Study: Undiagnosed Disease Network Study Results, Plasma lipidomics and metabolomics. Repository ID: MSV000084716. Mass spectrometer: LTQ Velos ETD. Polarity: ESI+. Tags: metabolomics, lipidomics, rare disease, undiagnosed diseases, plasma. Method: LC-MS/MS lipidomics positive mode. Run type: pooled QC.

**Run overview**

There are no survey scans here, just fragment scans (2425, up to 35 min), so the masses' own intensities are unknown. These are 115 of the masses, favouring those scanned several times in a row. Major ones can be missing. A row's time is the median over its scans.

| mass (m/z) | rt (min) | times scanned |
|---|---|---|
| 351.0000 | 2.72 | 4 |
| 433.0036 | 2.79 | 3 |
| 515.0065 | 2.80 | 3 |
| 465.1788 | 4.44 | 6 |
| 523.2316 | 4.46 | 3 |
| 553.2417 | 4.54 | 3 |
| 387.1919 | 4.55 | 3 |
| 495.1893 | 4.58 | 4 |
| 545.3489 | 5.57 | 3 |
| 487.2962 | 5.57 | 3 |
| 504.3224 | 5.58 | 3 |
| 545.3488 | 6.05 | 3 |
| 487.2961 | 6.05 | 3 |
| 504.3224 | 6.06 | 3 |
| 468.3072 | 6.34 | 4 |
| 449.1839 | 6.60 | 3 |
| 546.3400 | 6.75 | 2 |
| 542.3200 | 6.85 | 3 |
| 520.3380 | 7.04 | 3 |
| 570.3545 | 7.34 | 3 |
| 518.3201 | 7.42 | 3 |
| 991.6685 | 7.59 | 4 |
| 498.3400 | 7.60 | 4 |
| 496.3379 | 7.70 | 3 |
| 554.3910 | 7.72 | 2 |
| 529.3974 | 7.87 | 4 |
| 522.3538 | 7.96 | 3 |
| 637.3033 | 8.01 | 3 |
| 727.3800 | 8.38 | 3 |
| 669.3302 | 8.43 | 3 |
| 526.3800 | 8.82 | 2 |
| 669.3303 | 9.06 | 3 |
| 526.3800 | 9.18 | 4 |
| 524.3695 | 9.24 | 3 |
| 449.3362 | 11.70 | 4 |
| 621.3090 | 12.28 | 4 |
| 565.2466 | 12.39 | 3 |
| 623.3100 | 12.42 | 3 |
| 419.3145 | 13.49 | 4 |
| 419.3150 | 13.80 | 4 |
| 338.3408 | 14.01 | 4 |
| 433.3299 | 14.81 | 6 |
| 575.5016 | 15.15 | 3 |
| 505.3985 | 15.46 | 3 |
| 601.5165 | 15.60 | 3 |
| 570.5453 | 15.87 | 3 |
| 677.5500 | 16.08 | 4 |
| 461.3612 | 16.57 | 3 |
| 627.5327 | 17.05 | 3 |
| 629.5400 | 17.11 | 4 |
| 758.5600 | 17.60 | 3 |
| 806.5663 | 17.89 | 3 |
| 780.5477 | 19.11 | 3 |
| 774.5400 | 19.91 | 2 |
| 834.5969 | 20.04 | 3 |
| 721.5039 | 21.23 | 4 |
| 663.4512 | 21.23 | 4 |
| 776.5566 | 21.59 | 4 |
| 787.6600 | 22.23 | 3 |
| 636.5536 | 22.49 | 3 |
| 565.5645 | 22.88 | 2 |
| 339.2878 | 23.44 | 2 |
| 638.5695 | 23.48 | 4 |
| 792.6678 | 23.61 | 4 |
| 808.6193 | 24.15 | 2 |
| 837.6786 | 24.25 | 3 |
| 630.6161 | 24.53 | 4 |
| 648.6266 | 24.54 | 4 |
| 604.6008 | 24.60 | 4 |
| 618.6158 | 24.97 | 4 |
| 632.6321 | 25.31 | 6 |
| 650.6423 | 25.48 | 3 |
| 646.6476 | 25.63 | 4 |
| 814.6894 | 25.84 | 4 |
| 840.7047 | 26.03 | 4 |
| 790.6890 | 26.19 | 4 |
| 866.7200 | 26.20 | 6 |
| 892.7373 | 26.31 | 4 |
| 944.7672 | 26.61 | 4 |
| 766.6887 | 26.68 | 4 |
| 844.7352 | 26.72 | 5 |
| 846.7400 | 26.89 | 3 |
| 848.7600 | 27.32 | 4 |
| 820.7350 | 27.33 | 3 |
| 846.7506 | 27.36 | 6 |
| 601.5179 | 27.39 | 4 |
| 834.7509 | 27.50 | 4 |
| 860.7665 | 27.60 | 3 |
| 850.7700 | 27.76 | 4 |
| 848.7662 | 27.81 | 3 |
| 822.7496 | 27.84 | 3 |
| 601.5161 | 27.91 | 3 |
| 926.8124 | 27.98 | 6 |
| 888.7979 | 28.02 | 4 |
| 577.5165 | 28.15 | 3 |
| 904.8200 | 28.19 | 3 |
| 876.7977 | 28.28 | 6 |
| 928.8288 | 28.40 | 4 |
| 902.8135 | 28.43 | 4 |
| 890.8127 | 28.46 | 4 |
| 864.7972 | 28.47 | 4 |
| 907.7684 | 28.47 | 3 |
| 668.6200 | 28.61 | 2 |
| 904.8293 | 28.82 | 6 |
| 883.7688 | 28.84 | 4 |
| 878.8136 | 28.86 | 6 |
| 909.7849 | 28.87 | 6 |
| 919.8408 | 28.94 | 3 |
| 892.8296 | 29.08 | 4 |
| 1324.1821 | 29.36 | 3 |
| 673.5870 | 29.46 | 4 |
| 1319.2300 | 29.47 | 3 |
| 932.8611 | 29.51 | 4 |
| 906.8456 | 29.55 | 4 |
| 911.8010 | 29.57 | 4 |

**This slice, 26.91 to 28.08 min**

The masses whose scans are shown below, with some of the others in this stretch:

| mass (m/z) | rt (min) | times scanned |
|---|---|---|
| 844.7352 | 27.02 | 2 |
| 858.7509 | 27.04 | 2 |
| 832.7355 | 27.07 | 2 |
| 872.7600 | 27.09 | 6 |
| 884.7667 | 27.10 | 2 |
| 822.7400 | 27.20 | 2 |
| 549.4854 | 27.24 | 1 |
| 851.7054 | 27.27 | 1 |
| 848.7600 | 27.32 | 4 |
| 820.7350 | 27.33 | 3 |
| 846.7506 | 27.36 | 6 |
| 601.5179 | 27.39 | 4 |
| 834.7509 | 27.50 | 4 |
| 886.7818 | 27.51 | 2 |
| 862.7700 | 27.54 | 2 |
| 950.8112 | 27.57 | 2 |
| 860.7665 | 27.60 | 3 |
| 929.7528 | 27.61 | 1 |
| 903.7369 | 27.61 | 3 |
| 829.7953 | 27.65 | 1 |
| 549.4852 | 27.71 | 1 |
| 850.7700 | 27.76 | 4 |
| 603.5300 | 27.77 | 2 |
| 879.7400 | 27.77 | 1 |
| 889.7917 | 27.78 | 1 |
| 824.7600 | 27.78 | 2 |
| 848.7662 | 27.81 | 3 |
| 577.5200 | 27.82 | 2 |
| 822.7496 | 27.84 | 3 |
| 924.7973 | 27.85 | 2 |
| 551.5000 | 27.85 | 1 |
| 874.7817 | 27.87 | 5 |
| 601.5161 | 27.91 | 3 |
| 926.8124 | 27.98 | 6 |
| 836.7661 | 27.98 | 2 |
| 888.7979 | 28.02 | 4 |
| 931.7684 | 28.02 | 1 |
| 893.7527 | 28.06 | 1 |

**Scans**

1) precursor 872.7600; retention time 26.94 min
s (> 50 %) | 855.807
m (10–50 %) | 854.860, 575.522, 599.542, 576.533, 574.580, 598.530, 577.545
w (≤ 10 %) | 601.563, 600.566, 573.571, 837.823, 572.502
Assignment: Composition C55H100NO6+; not identified further. What was isolated is the M+2 isotope of that ion.

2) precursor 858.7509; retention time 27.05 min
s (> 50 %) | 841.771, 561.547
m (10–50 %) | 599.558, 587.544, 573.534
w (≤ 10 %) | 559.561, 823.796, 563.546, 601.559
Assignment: Tentative composition C54H100NO6+.

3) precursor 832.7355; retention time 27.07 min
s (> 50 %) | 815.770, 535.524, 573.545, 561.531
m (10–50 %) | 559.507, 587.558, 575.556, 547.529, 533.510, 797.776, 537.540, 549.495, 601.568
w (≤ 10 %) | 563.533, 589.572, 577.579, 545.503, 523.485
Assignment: Tentative composition C52H98NO6+.

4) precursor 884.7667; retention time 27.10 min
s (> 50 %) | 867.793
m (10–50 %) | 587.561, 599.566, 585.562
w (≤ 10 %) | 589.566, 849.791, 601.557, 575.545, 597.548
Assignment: Tentative composition C56H102NO6+. Much of the strong signal is not assigned to this ion.

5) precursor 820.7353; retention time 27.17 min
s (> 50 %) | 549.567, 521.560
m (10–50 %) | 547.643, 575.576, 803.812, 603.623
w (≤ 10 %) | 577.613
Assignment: Tentative composition C51H98NO6+.

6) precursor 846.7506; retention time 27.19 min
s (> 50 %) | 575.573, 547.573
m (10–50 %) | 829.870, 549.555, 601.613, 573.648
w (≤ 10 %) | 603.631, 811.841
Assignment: Tentative composition C53H100NO6+.

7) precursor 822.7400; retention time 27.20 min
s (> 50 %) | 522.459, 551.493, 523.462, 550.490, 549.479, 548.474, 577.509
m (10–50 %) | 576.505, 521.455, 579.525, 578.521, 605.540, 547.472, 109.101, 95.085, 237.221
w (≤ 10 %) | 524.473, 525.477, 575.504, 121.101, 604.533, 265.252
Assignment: Fragments with one fitting formula: 121.101 C9H13+, 109.101 C8H13+, 95.085 C7H11+.

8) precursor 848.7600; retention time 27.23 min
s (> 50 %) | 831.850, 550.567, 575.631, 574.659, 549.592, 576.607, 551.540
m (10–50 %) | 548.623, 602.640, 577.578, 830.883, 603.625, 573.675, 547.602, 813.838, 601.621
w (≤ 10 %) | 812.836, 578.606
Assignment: Tentative composition C53H100NO6+. What was isolated is the M+2 isotope of that ion.

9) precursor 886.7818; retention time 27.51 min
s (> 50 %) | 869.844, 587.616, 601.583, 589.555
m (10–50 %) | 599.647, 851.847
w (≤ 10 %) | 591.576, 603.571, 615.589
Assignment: Tentative composition C56H104NO6+.

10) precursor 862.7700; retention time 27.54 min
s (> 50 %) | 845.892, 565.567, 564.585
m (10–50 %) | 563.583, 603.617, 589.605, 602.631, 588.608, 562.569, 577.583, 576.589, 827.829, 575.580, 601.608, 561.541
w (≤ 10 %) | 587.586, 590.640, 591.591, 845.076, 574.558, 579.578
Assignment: Tentative composition C54H102NO6+. What was isolated is the M+2 isotope of that ion.

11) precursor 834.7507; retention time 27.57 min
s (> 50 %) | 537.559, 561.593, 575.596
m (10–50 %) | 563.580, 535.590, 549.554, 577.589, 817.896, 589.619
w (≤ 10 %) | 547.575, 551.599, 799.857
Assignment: Tentative composition C52H100NO6+. A better scan would help confirm this.
Peak formulas, by exact mass:
  537.559 = C36H73O2+
  561.593 = C39H77O+
  577.589 = C39H77O2+

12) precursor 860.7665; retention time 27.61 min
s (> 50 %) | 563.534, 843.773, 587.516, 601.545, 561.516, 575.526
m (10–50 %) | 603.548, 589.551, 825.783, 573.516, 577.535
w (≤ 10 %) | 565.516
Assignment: Tentative composition C54H102NO6+.

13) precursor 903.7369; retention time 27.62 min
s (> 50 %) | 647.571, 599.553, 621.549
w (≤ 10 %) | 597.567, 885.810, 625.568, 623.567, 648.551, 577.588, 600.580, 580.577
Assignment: C57H100NaO6+; most likely C57H100O6 as [M+Na]+. No structure assigned. Likely class: Glycerolipids. A better scan would help confirm this.
Peak formulas, by exact mass:
  577.588 = C39H77O2+
  647.571 = C43H76NaO2+

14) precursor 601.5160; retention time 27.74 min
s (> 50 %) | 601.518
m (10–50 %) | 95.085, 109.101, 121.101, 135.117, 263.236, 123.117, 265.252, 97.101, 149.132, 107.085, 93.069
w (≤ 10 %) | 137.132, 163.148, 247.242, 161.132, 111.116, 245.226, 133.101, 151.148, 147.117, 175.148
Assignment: C39H69O4+; most likely C39H70O5 as [M+H-H2O]+. No structure assigned.
Peak formulas, by exact mass:
  93.069 = C7H9+
  95.085 = C7H11+
  97.101 = C7H13+
  107.085 = C8H11+
  109.101 = C8H13+
  111.116 = C8H15+
  121.101 = C9H13+
  123.117 = C9H15+
  133.101 = C10H13+
  135.117 = C10H15+
  137.132 = C10H17+
  147.117 = C11H15+
  149.132 = C11H17+
  151.148 = C11H19+
  161.132 = C12H17+
  163.148 = C12H19+
  175.148 = C13H19+
  245.226 = C18H29+
  247.242 = C18H31+
  263.236 = C18H31O+
  265.252 = C18H33O+
  601.518 = C39H69O4+ (precursor)

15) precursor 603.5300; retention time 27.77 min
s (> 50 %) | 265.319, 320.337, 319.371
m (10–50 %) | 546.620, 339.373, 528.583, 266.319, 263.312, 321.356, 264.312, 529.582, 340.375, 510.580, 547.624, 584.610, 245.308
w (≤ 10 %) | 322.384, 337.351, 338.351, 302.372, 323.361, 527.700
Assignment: Tentative composition C39H71O4+. A better scan would help confirm this.

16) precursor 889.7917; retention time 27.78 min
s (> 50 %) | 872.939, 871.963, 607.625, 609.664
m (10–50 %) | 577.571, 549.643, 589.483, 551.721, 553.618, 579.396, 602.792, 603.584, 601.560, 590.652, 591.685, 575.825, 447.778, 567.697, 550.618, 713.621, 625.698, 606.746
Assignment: Tentative composition C55H105N2O6+. This ion alone may not settle the call.

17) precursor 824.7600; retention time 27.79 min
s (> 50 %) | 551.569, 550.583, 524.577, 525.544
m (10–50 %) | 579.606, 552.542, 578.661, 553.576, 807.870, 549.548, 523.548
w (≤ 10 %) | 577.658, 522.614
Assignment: Tentative composition C51H100NO6+. What was isolated is the M+2 isotope of that ion.

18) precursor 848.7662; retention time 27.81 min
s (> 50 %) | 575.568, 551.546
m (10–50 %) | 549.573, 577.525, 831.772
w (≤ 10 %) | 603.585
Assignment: Composition C53H102NO6+; not identified further. A better scan would help confirm this.

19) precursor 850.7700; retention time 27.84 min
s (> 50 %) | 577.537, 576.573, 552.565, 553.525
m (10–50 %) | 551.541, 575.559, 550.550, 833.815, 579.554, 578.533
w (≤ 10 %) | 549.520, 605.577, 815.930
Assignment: Tentative composition C53H102NO6+. What was isolated is the M+2 isotope of that ion.

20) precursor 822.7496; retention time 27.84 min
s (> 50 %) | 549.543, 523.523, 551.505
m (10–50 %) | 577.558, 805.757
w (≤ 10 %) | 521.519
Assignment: Composition C51H100NO6+; not identified further. A better scan would help confirm this.

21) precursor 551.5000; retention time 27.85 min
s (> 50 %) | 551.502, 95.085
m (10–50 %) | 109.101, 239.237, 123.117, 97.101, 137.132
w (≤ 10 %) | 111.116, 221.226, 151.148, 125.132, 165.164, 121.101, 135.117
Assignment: Composition C35H67O4+; not identified further. Likely class: Glycerolipids.
Peak formulas, by exact mass:
  95.085 = C7H11+
  97.101 = C7H13+
  109.101 = C8H13+
  111.116 = C8H15+
  121.101 = C9H13+
  123.117 = C9H15+
  125.132 = C9H17+
  137.132 = C10H17+
  151.148 = C11H19+
  165.164 = C12H21+
  221.226 = C16H29+
  239.237 = C16H31O+
  551.502 = C35H67O4+ (precursor)

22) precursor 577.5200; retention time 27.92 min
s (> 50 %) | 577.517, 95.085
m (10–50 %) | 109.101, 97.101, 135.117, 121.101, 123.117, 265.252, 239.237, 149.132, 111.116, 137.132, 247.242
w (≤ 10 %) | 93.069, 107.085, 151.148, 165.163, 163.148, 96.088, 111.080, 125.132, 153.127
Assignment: Composition C37H69O4+; not identified further. Likely class: Glycerolipids.
Peak formulas, by exact mass:
  93.069 = C7H9+
  95.085 = C7H11+
  97.101 = C7H13+
  107.085 = C8H11+
  109.101 = C8H13+
  111.080 = C7H11O+
  111.116 = C8H15+
  121.101 = C9H13+
  123.117 = C9H15+
  125.132 = C9H17+
  135.117 = C10H15+
  137.132 = C10H17+
  149.132 = C11H17+
  151.148 = C11H19+
  153.127 = C10H17O+
  163.148 = C12H19+
  165.163 = C12H21+
  239.237 = C16H31O+
  247.242 = C18H31+
  265.252 = C18H33O+
  577.517 = C37H69O4+ (precursor)

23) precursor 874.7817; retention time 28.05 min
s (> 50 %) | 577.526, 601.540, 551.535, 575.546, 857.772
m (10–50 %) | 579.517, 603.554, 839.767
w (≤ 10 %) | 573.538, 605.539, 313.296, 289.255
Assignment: Tentative composition C55H104NO6+.

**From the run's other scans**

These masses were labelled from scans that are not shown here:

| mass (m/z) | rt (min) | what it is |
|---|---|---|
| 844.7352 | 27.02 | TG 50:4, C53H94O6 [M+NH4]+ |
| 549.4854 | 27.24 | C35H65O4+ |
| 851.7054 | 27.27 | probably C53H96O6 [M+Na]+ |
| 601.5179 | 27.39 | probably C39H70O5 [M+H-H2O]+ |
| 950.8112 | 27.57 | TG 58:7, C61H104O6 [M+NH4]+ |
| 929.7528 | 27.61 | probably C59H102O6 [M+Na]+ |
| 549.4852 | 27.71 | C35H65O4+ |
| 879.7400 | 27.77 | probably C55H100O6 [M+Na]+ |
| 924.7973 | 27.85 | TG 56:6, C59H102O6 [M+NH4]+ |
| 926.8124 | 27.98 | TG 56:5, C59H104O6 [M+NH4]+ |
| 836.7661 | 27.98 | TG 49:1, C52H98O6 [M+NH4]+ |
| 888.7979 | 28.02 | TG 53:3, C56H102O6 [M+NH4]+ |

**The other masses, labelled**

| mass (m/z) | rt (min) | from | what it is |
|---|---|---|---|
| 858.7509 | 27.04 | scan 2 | tentatively C54H100NO6+ |
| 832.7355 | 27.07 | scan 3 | tentatively C52H98NO6+ |
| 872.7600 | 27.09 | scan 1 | perhaps an isotope peak of C55H100NO6+ |
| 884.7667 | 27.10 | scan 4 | tentatively C56H102NO6+ (the spectrum may be mixed) |
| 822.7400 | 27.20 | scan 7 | unassigned |
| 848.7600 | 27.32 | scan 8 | perhaps an isotope peak of C53H100NO6+ |
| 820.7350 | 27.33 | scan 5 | tentatively C51H98NO6+ |
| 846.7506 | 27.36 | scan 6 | tentatively C53H100NO6+ |
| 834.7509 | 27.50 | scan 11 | tentatively C52H100NO6+ |
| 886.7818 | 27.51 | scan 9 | tentatively C56H104NO6+ |
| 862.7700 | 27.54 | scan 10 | perhaps an isotope peak of C54H102NO6+ |
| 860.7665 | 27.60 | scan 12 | tentatively C54H102NO6+ |
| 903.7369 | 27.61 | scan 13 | probably C57H100O6 [M+Na]+ |
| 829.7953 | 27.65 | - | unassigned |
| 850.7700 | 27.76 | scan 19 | perhaps an isotope peak of C53H102NO6+ |
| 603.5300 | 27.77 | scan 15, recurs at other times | tentatively C39H71O4+ (perhaps background, or a peak's tail) |
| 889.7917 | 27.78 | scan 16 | tentatively C55H105N2O6+ |
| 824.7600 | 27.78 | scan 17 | perhaps an isotope peak of C51H100NO6+ |
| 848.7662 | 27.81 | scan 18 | probably C53H102NO6+ |
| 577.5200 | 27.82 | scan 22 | C37H69O4+ |
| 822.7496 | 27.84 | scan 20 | probably C51H100NO6+ |
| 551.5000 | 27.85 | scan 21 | C35H67O4+ |
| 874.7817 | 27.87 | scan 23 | tentatively C55H104NO6+ |
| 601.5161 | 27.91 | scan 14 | probably C39H70O5 [M+H-H2O]+ |
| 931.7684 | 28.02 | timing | probably [M+Na]+ of the molecule that gives 926.8124 (TG 56:5) |
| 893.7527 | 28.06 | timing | probably [M+Na]+ of the molecule that gives 888.7979 (TG 53:3) |

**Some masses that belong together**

- At 27.98 min, 2 masses probably come from one molecule, TG 56:5 (C59H104O6): 926.8124 [M+NH4]+ and 931.7684 [M+Na]+.
- At 28.02 min, 2 masses probably come from one molecule, TG 53:3 (C56H102O6): 888.7979 [M+NH4]+ and 893.7527 [M+Na]+.